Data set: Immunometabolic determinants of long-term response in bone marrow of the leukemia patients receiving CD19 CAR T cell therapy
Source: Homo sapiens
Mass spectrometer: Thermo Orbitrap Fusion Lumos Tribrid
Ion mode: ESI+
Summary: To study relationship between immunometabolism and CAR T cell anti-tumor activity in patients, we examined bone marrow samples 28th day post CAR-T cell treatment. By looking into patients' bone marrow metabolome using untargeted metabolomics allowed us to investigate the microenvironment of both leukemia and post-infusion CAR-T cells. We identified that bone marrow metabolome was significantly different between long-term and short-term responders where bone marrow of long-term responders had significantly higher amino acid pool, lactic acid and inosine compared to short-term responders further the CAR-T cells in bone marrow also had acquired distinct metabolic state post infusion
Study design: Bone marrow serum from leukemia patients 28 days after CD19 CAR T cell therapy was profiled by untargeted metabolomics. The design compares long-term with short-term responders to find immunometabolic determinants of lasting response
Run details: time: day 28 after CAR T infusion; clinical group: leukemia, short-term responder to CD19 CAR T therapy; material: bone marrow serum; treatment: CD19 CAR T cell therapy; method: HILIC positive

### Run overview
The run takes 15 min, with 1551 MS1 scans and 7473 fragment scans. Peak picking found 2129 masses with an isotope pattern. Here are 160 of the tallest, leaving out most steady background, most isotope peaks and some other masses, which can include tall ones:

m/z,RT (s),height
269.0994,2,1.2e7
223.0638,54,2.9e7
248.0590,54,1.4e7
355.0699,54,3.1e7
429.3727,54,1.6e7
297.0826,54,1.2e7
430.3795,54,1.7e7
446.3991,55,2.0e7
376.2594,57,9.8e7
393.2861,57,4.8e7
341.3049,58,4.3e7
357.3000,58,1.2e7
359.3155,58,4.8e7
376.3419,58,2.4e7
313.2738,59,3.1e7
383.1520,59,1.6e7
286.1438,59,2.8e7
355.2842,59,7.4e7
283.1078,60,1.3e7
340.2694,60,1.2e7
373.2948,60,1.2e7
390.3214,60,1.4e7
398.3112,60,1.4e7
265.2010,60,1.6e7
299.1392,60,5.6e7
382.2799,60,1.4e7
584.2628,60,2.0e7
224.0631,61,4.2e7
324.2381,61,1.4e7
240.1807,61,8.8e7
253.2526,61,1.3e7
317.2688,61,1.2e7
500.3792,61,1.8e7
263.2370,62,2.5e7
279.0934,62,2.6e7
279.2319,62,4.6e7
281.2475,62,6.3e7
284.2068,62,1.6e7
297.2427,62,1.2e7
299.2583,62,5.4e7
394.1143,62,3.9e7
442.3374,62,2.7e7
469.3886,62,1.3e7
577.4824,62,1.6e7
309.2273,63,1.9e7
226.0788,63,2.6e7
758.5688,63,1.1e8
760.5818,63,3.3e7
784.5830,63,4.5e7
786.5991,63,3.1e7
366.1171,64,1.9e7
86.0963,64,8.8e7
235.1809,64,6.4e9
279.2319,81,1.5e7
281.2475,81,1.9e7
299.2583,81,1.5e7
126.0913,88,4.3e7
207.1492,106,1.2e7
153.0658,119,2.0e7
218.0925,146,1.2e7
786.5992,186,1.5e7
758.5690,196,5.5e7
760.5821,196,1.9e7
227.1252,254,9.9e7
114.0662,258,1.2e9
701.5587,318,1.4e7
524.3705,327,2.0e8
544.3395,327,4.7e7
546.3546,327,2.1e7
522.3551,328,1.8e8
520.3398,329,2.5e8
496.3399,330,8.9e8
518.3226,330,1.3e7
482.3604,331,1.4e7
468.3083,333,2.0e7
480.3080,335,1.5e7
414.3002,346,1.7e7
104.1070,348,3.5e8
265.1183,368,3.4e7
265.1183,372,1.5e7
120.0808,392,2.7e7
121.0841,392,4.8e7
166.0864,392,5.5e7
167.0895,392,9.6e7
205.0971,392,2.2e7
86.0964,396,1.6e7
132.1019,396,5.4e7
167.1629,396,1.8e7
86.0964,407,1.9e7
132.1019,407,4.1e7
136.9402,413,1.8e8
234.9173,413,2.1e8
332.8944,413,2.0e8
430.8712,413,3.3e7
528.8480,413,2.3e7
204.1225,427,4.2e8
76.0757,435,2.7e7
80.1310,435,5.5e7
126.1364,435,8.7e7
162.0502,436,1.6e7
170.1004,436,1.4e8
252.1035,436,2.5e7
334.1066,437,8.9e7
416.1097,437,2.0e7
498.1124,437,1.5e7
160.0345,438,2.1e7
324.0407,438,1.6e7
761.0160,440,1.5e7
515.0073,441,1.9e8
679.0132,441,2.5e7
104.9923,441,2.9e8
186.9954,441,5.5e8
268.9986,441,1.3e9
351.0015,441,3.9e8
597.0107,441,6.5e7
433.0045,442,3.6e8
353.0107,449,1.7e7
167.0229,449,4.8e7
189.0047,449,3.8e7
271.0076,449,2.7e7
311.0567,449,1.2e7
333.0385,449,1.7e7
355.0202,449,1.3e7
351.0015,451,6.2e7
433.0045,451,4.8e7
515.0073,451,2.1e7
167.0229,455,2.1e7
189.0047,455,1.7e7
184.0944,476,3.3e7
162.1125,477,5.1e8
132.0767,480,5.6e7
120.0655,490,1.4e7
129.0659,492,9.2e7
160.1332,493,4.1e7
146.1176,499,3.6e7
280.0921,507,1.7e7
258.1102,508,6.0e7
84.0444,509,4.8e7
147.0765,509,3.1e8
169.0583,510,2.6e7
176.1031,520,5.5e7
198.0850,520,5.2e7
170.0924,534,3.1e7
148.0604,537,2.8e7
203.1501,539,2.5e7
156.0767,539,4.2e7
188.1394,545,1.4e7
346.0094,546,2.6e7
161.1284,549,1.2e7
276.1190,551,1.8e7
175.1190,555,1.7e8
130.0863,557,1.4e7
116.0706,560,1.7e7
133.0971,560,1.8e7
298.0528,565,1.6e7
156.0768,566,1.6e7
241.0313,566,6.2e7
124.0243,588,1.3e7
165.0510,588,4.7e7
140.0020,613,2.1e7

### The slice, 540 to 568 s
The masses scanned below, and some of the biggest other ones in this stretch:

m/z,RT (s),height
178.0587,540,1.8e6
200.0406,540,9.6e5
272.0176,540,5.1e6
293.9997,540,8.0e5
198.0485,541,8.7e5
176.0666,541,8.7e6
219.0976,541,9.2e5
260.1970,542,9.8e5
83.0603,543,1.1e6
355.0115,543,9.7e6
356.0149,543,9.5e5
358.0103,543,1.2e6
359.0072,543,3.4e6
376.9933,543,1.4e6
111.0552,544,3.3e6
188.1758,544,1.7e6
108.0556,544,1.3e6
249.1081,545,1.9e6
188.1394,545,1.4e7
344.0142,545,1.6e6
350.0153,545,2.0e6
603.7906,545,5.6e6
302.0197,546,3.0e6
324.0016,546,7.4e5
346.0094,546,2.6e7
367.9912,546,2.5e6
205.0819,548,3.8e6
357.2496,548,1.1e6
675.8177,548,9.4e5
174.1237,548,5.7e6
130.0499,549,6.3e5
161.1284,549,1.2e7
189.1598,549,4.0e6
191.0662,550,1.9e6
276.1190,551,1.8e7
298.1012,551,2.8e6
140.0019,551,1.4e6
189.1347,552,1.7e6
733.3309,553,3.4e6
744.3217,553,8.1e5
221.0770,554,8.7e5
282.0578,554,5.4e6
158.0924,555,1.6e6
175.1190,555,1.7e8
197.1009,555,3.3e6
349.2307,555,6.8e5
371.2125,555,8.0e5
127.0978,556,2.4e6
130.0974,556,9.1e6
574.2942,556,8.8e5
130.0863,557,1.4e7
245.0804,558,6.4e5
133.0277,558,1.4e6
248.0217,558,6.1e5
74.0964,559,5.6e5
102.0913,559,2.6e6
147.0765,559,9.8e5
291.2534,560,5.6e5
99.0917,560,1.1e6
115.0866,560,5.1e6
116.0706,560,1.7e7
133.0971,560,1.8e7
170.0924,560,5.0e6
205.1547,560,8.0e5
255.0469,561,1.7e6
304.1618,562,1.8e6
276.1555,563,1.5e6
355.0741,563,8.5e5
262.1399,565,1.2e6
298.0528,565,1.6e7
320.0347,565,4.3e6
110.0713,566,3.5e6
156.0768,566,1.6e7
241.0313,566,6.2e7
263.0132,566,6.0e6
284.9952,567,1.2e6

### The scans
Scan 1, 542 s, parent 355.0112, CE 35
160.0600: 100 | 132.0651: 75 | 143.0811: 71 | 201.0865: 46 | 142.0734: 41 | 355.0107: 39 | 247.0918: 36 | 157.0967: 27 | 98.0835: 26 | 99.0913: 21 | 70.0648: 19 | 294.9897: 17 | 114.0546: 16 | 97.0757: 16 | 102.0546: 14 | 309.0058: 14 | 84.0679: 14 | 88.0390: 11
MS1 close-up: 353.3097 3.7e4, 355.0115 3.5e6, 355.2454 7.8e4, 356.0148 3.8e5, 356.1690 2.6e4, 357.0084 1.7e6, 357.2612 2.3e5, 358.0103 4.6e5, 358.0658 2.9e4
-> Precursor loses C2H4O2 to 294.9897. By mass alone: 143.0811 C6H11N2O2+, 132.0651 C5H10NO3+, 114.0546 C5H8NO2+, 102.0546 C4H8NO2+, 99.0913 C5H11N2+, 97.0757 C5H9N2+, 88.0390 C3H6NO2+, 70.0648 C4H8N+. Commonly read as 70.0648 (proline immonium), though other structures fit.

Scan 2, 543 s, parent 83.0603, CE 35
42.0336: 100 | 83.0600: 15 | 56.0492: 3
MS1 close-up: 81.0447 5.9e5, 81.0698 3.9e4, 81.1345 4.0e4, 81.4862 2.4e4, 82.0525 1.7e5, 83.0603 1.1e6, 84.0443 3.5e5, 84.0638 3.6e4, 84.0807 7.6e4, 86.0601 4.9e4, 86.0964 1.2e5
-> Composition C4H7N2+; not identified further.
Peaks: 83.0600 precursor; 42.0336 C2H4N+ (C2H3N lost)

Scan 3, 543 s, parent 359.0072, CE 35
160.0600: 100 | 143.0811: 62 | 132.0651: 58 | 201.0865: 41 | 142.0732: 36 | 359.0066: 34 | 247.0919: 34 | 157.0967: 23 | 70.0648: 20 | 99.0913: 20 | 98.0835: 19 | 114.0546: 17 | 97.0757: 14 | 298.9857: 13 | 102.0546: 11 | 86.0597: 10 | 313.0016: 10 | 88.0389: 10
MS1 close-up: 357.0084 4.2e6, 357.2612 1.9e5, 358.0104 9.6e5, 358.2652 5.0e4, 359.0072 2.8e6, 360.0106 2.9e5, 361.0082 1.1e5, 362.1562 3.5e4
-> Precursor loses C2H4O2 to 298.9857. By mass alone: 157.0967 C7H13N2O2+, 143.0811 C6H11N2O2+, 132.0651 C5H10NO3+, 114.0546 C5H8NO2+, 102.0546 C4H8NO2+, 99.0913 C5H11N2+, 97.0757 C5H9N2+, 88.0389 C3H6NO2+, 86.0597 C4H8NO+, 70.0648 C4H8N+. Commonly read as 70.0648 (proline immonium), though other structures fit.

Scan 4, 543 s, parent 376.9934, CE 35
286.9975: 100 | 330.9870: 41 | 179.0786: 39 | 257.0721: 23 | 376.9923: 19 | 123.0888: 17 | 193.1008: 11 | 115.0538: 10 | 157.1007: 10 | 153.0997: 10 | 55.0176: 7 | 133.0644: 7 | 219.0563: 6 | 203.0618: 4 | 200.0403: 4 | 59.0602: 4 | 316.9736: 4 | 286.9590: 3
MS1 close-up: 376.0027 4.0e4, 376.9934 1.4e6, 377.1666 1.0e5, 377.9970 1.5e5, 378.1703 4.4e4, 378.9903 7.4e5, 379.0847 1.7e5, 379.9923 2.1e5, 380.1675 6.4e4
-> Precursor loses CH2O2 to 330.9870. By mass alone: 157.1007 C12H13+, 115.0538 C9H7+, 55.0176 C3H3O+.

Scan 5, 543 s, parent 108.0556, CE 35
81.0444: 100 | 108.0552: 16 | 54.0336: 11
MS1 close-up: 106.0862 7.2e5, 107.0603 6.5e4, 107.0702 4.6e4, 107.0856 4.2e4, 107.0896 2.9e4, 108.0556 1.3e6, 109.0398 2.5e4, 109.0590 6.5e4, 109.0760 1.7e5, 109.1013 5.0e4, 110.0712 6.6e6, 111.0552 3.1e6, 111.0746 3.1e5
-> C5H6N3+; most likely C5H5N3 as [M+H]+. No structure assigned.
Peaks: 108.0552 precursor; 81.0444 C4H5N2+ (HCN lost); 54.0336 C3H4N+ (C2H2N2 lost)
Candidates for C5H5N3 [M+H]+, with the chance of each: 2-(1H-imidazol-5-yl)acetonitrile, N#CCc1cnc[nH]1: 0.24; not listed: 0.76

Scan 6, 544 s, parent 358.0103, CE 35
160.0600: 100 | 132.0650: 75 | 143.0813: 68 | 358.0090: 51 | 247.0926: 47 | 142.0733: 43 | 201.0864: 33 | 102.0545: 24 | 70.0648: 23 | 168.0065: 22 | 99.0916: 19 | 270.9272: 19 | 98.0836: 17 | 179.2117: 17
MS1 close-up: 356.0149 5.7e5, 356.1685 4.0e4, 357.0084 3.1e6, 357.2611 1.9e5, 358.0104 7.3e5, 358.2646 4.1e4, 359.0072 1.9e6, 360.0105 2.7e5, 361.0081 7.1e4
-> Formula candidates: C8H13N3O9PS+, score 0.13. By mass alone: 143.0813 C6H11N2O2+, 132.0650 C5H10NO3+, 102.0545 C4H8NO2+, 99.0916 C5H11N2+, 70.0648 C4H8N+. Commonly read as 70.0648 (proline immonium), though other structures fit.

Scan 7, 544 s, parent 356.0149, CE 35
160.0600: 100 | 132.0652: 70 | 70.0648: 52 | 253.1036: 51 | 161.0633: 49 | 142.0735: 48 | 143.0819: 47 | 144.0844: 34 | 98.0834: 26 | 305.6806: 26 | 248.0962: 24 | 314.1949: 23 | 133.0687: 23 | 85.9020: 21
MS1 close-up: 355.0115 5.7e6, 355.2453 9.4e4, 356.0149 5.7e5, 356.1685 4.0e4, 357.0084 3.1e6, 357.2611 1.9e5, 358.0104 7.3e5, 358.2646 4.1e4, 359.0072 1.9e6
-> By mass alone: 132.0652 C5H10NO3+, 70.0648 C4H8N+. Commonly read as 70.0648 (proline immonium), though other structures fit.

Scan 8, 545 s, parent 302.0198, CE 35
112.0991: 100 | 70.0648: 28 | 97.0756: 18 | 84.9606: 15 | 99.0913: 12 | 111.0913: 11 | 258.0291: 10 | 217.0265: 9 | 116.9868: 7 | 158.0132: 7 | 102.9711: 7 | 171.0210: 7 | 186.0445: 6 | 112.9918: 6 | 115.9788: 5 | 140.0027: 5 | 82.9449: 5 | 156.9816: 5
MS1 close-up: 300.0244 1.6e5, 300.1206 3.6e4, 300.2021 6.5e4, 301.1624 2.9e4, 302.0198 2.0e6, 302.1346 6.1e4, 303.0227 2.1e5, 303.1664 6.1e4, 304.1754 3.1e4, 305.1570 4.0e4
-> By mass alone: 99.0913 C5H11N2+, 97.0756 C5H9N2+, 70.0648 C4H8N+. Commonly read as 70.0648 (proline immonium), though other structures fit.

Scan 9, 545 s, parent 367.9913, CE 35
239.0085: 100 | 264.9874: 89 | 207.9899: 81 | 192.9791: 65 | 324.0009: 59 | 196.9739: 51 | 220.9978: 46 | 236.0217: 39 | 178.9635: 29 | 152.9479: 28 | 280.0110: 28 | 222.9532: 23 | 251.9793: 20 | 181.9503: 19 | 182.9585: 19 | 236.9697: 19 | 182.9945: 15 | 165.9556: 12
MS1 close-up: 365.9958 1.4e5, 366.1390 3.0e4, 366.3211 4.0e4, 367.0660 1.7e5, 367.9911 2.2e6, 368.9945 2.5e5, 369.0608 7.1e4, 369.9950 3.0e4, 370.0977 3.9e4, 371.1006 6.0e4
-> Likely iron adduct ion: FeC9H14NO11+.

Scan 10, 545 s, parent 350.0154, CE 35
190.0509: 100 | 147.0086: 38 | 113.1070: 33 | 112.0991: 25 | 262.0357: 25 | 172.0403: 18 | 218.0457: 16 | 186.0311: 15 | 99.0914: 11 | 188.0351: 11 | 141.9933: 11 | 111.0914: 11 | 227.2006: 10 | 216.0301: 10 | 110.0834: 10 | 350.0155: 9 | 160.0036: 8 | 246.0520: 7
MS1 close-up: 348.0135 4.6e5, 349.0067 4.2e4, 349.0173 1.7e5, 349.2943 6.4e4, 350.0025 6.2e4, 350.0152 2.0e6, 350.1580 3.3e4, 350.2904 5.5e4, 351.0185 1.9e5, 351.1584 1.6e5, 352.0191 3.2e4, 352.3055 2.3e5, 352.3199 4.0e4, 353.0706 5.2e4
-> By mass alone: 113.1070 C6H13N2+, 111.0914 C6H11N2+, 99.0914 C5H11N2+.

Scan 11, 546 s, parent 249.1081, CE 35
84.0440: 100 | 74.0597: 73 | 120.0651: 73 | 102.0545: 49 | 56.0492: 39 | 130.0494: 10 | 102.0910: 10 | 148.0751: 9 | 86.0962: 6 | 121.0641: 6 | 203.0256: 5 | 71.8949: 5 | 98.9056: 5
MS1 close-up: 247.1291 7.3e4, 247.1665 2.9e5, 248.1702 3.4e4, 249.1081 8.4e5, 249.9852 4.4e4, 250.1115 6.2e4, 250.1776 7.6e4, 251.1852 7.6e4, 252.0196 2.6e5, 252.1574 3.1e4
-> Tentatively gamma-glutamylthreonine, CC(O)C(NC(=O)CCC(N)C(=O)O)C(=O)O (C9H16N2O6, [M+H]+). Likely class: Carboxylic acids and derivatives.
Peaks: 130.0494 C5H8NO3+; 121.0641 C8H9O+; 120.0651 C4H10NO3+; 102.0910 C5H12NO+; 102.0545 C4H8NO2+; 86.0962 C5H12N+; 84.0440 C4H6NO+; 74.0597 C3H8NO+; 56.0492 C3H6N+
Candidates for C9H16N2O6 [M+H]+, with the chance of each: gamma-glutamylthreonine, CC(O)C(NC(=O)CCC(N)C(=O)O)C(=O)O: 0.57; not listed: 0.43

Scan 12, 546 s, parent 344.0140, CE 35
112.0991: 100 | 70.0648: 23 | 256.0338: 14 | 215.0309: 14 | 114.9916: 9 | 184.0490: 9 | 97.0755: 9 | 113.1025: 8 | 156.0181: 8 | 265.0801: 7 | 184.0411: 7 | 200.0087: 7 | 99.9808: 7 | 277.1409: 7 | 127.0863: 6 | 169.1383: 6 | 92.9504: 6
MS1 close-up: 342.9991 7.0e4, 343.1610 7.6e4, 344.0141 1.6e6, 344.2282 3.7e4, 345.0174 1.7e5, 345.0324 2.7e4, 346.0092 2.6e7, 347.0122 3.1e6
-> By mass alone: 127.0863 C6H11N2O+, 97.0755 C5H9N2+, 70.0648 C4H8N+. Commonly read as 70.0648 (proline immonium), though other structures fit.

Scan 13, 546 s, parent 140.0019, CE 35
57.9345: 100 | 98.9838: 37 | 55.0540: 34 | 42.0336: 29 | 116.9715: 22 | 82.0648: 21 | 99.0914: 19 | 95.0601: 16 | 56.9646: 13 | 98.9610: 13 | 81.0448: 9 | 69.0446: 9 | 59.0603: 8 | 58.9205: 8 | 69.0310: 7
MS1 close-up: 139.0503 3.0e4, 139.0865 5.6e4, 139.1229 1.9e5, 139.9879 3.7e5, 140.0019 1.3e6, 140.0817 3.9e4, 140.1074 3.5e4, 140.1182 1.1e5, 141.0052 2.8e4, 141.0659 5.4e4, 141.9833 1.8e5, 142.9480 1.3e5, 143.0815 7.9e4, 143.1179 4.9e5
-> Reads as inorganic or metal-containing ion. This scan alone may not settle the call.

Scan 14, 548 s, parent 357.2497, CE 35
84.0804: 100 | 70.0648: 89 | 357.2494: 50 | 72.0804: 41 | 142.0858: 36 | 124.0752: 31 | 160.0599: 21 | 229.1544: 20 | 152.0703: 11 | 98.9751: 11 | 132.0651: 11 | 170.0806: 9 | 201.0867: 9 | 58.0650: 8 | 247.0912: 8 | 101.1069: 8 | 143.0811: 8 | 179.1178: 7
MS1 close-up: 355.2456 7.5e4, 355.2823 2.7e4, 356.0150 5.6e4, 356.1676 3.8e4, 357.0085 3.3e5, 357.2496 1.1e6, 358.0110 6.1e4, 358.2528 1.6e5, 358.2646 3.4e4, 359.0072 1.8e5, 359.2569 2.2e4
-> C17H33N4O4+; most likely C17H32N4O4 as [M+H]+. No structure assigned. This spectrum alone may not be enough to confirm it.
Peaks: 357.2494 precursor; 229.1544 C11H21N2O3+; 201.0867 C8H13N2O4+; 179.1178 C10H15N2O+; 170.0806 C8H12NO3+; 160.0599 C6H10NO4+; 152.0703 C8H10NO2+; 143.0811 C6H11N2O2+; 142.0858 C7H12NO2+; 132.0651 C5H10NO3+; 124.0752 C7H10NO+; 101.1069 C5H13N2+; 84.0804 C5H10N+; 72.0804 C4H10N+; 70.0648 C4H8N+; 58.0650 C3H8N+

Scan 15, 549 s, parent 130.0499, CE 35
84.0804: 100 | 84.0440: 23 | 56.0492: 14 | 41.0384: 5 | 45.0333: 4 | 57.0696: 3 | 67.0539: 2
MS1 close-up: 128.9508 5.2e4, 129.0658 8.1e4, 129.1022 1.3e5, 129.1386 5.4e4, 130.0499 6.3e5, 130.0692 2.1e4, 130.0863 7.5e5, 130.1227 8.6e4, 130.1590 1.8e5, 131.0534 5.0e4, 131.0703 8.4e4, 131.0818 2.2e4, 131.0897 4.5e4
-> C5H8NO3+; most likely C5H7NO3 as [M+H]+. No structure assigned. Some main peaks are unassigned, so the spectrum may be mixed. The spectrum may be mixed.

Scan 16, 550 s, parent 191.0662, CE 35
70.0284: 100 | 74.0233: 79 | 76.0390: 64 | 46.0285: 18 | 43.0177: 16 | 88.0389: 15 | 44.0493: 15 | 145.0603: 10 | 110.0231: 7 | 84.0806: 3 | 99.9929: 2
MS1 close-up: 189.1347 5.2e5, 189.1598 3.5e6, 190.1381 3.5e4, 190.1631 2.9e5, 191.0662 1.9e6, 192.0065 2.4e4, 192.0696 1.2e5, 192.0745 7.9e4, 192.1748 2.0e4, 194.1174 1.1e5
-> Tentatively H-ASP(GLY-OH)-OH, NC(CC(=O)NCC(=O)O)C(=O)O (C6H10N2O5, [M+H]+).
Peaks: 145.0603 C5H9N2O3+ (CH2O2 lost); 110.0231 C5H4NO2+; 88.0389 C3H6NO2+; 76.0390 C2H6NO2+; 74.0233 C2H4NO2+; 70.0284 C3H4NO+; 46.0285 CH4NO+; 44.0493 C2H6N+; 43.0177 C2H3O+
Candidates for C6H10N2O5 [M+H]+, with the chance of each: H-ASP(GLY-OH)-OH, NC(CC(=O)NCC(=O)O)C(=O)O: 0.56; NC(CC(=O)O)C(=O)NCC(=O)O: 0.08; not listed: 0.36

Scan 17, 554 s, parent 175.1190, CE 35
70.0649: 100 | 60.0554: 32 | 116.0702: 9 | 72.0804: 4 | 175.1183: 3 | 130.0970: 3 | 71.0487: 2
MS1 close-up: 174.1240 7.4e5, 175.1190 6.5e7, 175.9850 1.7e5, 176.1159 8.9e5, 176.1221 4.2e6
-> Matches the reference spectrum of Arginine. Formula C6H14N4O2, ion [M+H]+, structure N=C(N)NCCCC(N)C(=O)O.
Peaks: 175.1183 precursor; 130.0970 C5H12N3O+ (CH3NO lost); 116.0702 C5H10NO2+ (*CCCC(N)C(=O)O); 72.0804 C4H10N+; 71.0487 C4H7O+; 70.0649 C4H8N+

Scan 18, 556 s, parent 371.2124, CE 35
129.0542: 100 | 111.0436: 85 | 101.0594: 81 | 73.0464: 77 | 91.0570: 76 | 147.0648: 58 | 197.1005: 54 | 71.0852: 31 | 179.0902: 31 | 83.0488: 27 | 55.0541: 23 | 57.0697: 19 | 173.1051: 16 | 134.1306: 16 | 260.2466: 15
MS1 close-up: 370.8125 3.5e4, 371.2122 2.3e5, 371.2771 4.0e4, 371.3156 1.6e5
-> Comes out with scan 17, and together they fit one molecule, C6H14N4O2, as [M+H]+ there and [2M+Na]+ here. That would make the ion C12H28N8NaO4+.
Peaks: 197.1005 C6H14N4NaO2+; 179.0902 C6H12N4NaO+; 147.0648 C6H11O4+; 129.0542 C6H9O3+; 111.0436 C6H7O2+; 101.0594 C5H9O2+; 83.0488 C5H7O+; 71.0852 C5H11+; 57.0697 C4H9+; 55.0541 C4H7+

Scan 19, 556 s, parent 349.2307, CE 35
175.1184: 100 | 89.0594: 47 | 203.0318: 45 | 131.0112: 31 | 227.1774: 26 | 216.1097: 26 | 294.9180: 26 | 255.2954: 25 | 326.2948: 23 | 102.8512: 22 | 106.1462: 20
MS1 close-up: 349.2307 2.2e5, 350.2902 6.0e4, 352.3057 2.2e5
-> Appears at about the same time as scan 17, and the two masses fit one molecule, C6H14N4O2, as [M+H]+ there and [2M+H]+ here. So this ion is probably C12H29N8O4+.
Peaks: 175.1184 C6H15N4O2+; 89.0594 C4H9O2+

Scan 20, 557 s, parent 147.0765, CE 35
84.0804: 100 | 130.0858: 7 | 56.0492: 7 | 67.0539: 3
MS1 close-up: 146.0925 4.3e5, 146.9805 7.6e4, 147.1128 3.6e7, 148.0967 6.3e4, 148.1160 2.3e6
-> Composition C5H11N2O3+; not identified further. The spectrum may be mixed.

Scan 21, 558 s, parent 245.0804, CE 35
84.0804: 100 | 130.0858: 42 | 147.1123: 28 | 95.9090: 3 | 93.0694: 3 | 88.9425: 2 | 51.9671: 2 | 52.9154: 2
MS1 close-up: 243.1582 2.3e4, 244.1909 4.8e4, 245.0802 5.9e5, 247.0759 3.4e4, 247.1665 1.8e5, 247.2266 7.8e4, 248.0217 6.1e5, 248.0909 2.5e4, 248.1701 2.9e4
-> By mass alone: 147.1123 C6H15N2O2+, 130.0858 C6H12NO2+, 84.0804 C5H10N+. Commonly read as 84.0804 (lysine or pipecolate immonium), though other structures fit.

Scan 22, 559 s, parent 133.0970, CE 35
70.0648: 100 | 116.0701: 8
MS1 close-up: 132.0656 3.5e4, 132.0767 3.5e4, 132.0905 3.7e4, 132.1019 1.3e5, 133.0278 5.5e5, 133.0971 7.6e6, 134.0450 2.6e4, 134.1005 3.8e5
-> Likely Ornithine, NCCCC(N)C(=O)O (C5H12N2O2, [M+H]+).
Peaks: 116.0701 C5H10NO2+ (NH3 lost); 70.0648 C4H8N+ (CH5NO2 lost)
Candidates for C5H12N2O2 [M+H]+, with the chance of each: Ornithine, NCCCC(N)C(=O)O: 0.83; not listed: 0.17

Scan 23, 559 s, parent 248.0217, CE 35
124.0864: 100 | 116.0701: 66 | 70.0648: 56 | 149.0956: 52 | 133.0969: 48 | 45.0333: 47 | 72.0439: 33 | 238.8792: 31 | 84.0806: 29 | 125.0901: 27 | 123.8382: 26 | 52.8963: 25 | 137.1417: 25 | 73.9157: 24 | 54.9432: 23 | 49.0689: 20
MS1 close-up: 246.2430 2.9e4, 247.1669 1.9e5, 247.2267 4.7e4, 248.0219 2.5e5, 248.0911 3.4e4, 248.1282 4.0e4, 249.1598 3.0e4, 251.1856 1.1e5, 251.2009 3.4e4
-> By mass alone: 72.0439 C3H6NO+, 70.0648 C4H8N+, 45.0333 C2H5O+. Commonly read as 70.0648 (proline immonium), though other structures fit.

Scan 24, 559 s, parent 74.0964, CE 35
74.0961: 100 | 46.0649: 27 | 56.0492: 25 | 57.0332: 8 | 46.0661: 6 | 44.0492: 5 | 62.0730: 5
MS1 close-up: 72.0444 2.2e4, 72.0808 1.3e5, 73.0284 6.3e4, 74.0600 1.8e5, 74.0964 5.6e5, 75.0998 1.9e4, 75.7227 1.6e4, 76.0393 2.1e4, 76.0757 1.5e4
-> Composition C4H12N+; not identified further.

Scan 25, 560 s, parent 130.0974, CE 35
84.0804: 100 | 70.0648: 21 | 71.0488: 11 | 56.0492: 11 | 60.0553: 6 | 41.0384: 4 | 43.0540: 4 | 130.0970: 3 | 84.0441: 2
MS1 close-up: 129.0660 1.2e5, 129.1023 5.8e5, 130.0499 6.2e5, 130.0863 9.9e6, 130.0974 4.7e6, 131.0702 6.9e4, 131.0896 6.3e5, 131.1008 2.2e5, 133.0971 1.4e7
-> Composition C5H12N3O+; not identified further. May be an in-source fragment. The spectrum may be mixed.

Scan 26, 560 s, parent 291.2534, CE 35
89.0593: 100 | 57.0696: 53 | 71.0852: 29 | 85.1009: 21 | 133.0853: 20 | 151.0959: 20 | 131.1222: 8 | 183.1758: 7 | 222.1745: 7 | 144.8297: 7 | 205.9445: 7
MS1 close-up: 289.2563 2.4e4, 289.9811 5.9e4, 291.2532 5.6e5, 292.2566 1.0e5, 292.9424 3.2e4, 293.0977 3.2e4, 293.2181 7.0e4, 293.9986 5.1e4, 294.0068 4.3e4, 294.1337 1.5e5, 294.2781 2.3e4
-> [M+H]+ of C16H34O4; probably 2-[2-(2-decoxyethoxy)ethoxy]ethanol, CCCCCCCCCCOCCOCCOCCO or a near isomer. Likely class: Organooxygen compounds.
Peaks: 151.0959 C6H15O4+; 85.1009 C6H13+; 71.0852 C5H11+; 57.0696 C4H9+

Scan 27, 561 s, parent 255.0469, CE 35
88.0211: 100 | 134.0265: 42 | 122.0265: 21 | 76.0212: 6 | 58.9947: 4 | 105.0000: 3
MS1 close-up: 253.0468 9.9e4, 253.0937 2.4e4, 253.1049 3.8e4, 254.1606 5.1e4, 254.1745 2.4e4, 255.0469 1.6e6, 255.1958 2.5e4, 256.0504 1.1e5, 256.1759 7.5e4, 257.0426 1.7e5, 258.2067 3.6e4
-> [M+H]+ of C7H14N2O4S2; a weak lead is Djenkolic Acid, NC(CSCSCC(N)C(=O)O)C(=O)O or something close to it. Likely class: Carboxylic acids and derivatives.
Peaks: 134.0265 C4H8NO2S+; 122.0265 C3H8NO2S+; 88.0211 C3H6NS+; 76.0212 C2H6NS+
Candidates for C7H14N2O4S2 [M+H]+, with the chance of each: Djenkolic Acid, NC(CSCSCC(N)C(=O)O)C(=O)O: 0.46; NC(CCSSCC(N)C(=O)O)C(=O)O: 0.24; O=C(O)C(CS)NCNC(CS)C(=O)O: 0.08; CC(SSCC(N)C(=O)O)C(N)C(=O)O: 0.04; O=C(O)CSCNCNCSCC(=O)O: 0.03; not listed: 0.15

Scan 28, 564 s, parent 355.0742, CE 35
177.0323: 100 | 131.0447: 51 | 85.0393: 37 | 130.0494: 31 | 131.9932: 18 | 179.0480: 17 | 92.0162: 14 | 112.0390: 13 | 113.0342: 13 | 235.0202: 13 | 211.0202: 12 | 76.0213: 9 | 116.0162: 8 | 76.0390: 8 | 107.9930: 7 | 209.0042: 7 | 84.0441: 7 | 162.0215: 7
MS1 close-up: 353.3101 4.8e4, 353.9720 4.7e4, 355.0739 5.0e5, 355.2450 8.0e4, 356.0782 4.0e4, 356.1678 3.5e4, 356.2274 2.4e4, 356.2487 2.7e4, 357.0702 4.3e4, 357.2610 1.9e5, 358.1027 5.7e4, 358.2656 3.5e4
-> [M+H]+ of C10H18N4O6S2; probably Cys-Gly disulfide, NC(CSSCC(N)C(=O)NCC(=O)O)C(=O)NCC(=O)O or a near isomer.
Peaks: 235.0202 C7H11N2O3S2+; 211.0202 C5H11N2O3S2+; 209.0042 C5H9N2O3S2+; 179.0480 C5H11N2O3S+; 177.0323 C5H9N2O3S+; 162.0215 C5H8NO3S+; 131.0447 C4H7N2O3+; 130.0494 C5H8NO3+; 116.0162 C4H6NOS+; 113.0342 C4H5N2O2+; 112.0390 C5H6NO2+; 92.0162 C2H6NOS+; 85.0393 C3H5N2O+; 84.0441 C4H6NO+; 76.0390 C2H6NO2+; 76.0213 C2H6NS+

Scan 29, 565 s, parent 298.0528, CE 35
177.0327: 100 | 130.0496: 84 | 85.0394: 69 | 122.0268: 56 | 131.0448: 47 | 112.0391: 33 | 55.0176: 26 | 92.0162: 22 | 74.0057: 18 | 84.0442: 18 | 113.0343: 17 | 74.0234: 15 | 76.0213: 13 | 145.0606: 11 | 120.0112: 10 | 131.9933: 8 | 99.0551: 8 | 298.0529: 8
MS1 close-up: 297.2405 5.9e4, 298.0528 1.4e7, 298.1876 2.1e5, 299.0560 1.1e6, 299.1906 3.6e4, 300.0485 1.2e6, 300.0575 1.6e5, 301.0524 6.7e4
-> [M+H]+ of C8H15N3O5S2; probably Cystinylglycine, NC(CSSCC(N)C(=O)NCC(=O)O)C(=O)O or a near isomer.
Peaks: 298.0529 precursor; 177.0327 C5H9N2O3S+; 145.0606 C5H9N2O3+; 131.9933 C4H6NS2+; 131.0448 C4H7N2O3+; 130.0496 C5H8NO3+; 122.0268 C3H8NO2S+; 120.0112 C3H6NO2S+; 113.0343 C4H5N2O2+; 112.0391 C5H6NO2+; 99.0551 C4H7N2O+; 92.0162 C2H6NOS+; 85.0394 C3H5N2O+; 84.0442 C4H6NO+; 76.0213 C2H6NS+; 74.0234 C2H4NO2+; 74.0057 C2H4NS+; 55.0176 C3H3O+

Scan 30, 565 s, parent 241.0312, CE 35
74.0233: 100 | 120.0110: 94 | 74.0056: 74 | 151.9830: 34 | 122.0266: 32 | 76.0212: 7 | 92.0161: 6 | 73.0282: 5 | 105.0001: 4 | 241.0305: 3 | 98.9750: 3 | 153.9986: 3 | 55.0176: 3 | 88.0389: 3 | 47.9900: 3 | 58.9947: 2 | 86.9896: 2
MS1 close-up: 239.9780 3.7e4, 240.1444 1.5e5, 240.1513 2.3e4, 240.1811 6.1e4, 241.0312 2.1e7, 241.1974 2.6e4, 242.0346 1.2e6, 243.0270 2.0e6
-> Putatively Cystine (C6H12N2O4S2, [M+H]+): NC(CSSCC(N)C(=O)O)C(=O)O Isomers are not excluded.
Peaks: 241.0305 precursor; 151.9830 C3H6NO2S2+ (C3H7NO2 lost); 122.0266 C3H8NO2S+; 120.0110 C3H6NO2S+; 105.0001 C3H5O2S+; 92.0161 C2H6NOS+; 88.0389 C3H6NO2+; 86.9896 C3H3OS+; 76.0212 C2H6NS+; 74.0233 C2H4NO2+; 74.0056 C2H4NS+; 73.0282 C3H5O2+; 58.9947 C2H3S+

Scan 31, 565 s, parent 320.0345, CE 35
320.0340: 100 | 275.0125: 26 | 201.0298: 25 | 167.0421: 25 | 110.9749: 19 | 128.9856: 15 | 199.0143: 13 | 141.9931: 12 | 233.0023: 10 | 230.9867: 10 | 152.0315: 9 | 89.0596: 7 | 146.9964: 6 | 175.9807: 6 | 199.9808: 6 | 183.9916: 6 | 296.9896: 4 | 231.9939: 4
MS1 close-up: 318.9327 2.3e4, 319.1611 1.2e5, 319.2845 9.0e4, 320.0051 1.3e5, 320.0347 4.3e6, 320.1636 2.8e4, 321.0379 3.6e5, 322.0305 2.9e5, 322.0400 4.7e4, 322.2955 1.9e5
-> Comes out with scan 29, and together they fit one molecule, C8H15N3O5S2, as [M+H]+ there and [M+Na]+ here. [M+Na]+ of C8H15N3O5S2; probably Cystinylglycine, NC(CSSCC(N)C(=O)NCC(=O)O)C(=O)O or a near isomer. Likely class: Carboxylic acids and derivatives.
Peaks: 320.0340 precursor; 275.0125 C7H12N2NaO4S2+ (CH3NO lost); 233.0023 C5H10N2NaO3S2+ (C3H5NO2 lost); 230.9867 C5H8N2NaO3S2+ (C3H7NO2 lost); 201.0298 C5H10N2NaO3S+; 199.9808 C5H7NNaO2S2+; 199.0143 C5H8N2NaO3S+; 175.9807 C3H7NNaO2S2+; 167.0421 C5H8N2NaO3+; 141.9931 C3H5NNaO2S+; 128.9856 CH5O5S+; 110.9749 CH3O4S+; 89.0596 C4H9O2+

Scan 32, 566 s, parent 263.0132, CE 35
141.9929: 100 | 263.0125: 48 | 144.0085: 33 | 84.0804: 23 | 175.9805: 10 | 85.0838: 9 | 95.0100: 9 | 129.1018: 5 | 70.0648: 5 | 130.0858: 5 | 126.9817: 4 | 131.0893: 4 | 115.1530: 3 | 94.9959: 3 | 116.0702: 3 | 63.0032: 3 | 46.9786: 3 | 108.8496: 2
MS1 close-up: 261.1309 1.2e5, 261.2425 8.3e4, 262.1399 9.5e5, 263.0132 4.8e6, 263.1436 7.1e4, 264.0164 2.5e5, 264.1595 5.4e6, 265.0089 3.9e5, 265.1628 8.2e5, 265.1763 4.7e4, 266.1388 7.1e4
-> Elutes with scan 30, and together they fit one molecule, C6H12N2O4S2, as [M+H]+ there and [M+Na]+ here. Likely Cystine, NC(CSSCC(N)C(=O)O)C(=O)O (C6H12N2O4S2, [M+Na]+).
Peaks: 263.0125 precursor; 175.9805 C3H7NNaO2S2+ (C3H5NO2 lost); 144.0085 C3H7NNaO2S+; 141.9929 C3H5NNaO2S+; 130.0858 C6H12NO2+; 126.9817 C3H4NaO2S+; 95.0100 C3H4NaO2+; 84.0804 C5H10N+; 70.0648 C4H8N+
Candidates for C6H12N2O4S2 [M+Na]+, with the chance of each: Cystine, NC(CSSCC(N)C(=O)O)C(=O)O: 0.84; not listed: 0.16

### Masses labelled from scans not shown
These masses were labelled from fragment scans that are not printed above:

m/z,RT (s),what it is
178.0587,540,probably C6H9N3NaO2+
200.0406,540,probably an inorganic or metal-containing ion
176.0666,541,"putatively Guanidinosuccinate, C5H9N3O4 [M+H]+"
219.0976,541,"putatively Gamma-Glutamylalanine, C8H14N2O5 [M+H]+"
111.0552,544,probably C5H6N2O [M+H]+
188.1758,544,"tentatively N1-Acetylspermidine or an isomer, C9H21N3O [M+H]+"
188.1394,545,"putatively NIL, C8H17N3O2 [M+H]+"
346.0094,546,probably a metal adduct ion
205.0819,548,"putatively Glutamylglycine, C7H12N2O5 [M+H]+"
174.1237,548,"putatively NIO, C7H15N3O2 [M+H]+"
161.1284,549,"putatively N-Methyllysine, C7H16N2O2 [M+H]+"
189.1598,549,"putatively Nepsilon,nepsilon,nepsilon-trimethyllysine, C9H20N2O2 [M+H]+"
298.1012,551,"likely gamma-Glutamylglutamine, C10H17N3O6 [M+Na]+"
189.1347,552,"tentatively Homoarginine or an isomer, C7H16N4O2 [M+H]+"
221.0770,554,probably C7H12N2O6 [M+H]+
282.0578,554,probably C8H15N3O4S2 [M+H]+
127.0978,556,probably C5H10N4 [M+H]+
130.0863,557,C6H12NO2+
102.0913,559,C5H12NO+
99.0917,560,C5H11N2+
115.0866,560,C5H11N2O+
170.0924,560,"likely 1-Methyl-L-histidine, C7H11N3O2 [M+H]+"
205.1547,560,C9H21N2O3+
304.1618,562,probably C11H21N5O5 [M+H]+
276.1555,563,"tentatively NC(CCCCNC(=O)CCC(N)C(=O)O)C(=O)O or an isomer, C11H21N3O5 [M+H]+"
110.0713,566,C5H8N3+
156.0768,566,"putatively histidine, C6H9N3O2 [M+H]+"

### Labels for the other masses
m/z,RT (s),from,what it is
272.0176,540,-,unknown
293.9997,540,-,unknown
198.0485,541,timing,probably [M+Na]+ of the molecule that gives 176.0666 (putatively Guanidinosuccinate)
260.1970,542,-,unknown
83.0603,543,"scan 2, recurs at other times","C4H7N2+ (perhaps background, or a peak's tail)"
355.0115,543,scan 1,unknown
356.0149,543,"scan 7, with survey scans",probably an isotope peak of 355.0115
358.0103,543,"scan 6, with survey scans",probably an isotope peak of 355.0115
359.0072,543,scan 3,unknown
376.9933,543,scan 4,unknown
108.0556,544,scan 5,probably C5H5N3 [M+H]+
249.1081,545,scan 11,"tentatively gamma-glutamylthreonine, C9H16N2O6 [M+H]+"
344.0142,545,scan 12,unknown
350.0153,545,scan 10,unknown
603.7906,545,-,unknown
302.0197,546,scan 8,unknown
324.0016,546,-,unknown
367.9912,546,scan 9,probably an iron adduct ion
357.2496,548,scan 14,probably C17H32N4O4 [M+H]+
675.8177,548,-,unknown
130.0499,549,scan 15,probably C5H7NO3 [M+H]+ (the spectrum may be mixed)
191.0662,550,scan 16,"tentatively H-ASP(GLY-OH)-OH, C6H10N2O5 [M+H]+"
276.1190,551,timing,probably [M+H]+ of the molecule that gives 298.1012 (likely gamma-Glutamylglutamine)
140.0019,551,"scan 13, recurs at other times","probably an inorganic or metal-containing ion (perhaps background, or a peak's tail)"
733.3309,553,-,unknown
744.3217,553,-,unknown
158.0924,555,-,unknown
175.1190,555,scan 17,"putatively Arginine, C6H14N4O2 [M+H]+"
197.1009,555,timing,probably [M+Na]+ of the molecule that gives 175.1190 (putatively Arginine)
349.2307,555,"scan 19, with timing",probably [2M+H]+ of the molecule that gives 175.1190 (putatively Arginine)
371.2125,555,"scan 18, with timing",probably [2M+Na]+ of the molecule that gives 175.1190 (putatively Arginine)
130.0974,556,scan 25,probably C5H12N3O+ (the spectrum may be mixed)
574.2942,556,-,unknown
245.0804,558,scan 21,unknown
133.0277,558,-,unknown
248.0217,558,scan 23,unknown
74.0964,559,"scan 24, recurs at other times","probably C4H12N+ (perhaps background, or a peak's tail)"
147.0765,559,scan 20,probably C5H11N2O3+ (the spectrum may be mixed)
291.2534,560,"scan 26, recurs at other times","likely 2-[2-(2-decoxyethoxy)ethoxy]ethanol or an isomer, C16H34O4 [M+H]+, usually a lab contaminant (perhaps background, or a peak's tail)"
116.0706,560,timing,probably [M+H-NH3]+ of the molecule that gives 133.0971 (likely Ornithine)
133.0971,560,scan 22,"likely Ornithine, C5H12N2O2 [M+H]+"
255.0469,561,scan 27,"tentatively Djenkolic Acid or an isomer, C7H14N2O4S2 [M+H]+"
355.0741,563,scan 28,"likely Cys-Gly disulfide or an isomer, C10H18N4O6S2 [M+H]+"
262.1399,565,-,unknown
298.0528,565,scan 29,"likely Cystinylglycine or an isomer, C8H15N3O5S2 [M+H]+"
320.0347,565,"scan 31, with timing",probably [M+Na]+ of the molecule that gives 298.0528 (likely Cystinylglycine or an isomer)
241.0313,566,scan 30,"putatively Cystine, C6H12N2O4S2 [M+H]+"
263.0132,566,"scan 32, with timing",probably [M+Na]+ of the molecule that gives 241.0313 (putatively Cystine)
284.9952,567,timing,probably [M+2Na-H]+ of the molecule that gives 241.0313 (putatively Cystine)

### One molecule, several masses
- At 541 s, 2 masses probably come from one molecule, putatively Guanidinosuccinate (C5H9N3O4): 176.0666 [M+H]+ and 198.0485 [M+Na]+.
- At 551 s, 2 masses probably come from one molecule, likely gamma-Glutamylglutamine (C10H17N3O6): 298.1012 [M+Na]+ and 276.1190 [M+H]+.
- At 555 s, 4 masses probably come from one molecule, putatively Arginine (C6H14N4O2): 175.1190 [M+H]+, 197.1009 [M+Na]+, 349.2307 [2M+H]+ and 371.2125 [2M+Na]+.
- At 560 s, 2 masses probably come from one molecule, likely Ornithine (C5H12N2O2): 133.0971 [M+H]+ and 116.0706 [M+H-NH3]+.
- At 565 s, 2 masses probably come from one molecule, likely Cystinylglycine or an isomer (C8H15N3O5S2): 298.0528 [M+H]+ and 320.0347 [M+Na]+.
- At 566 s, 3 masses probably come from one molecule, putatively Cystine (C6H12N2O4S2): 241.0313 [M+H]+, 263.0132 [M+Na]+ and 284.9952 [M+2Na-H]+.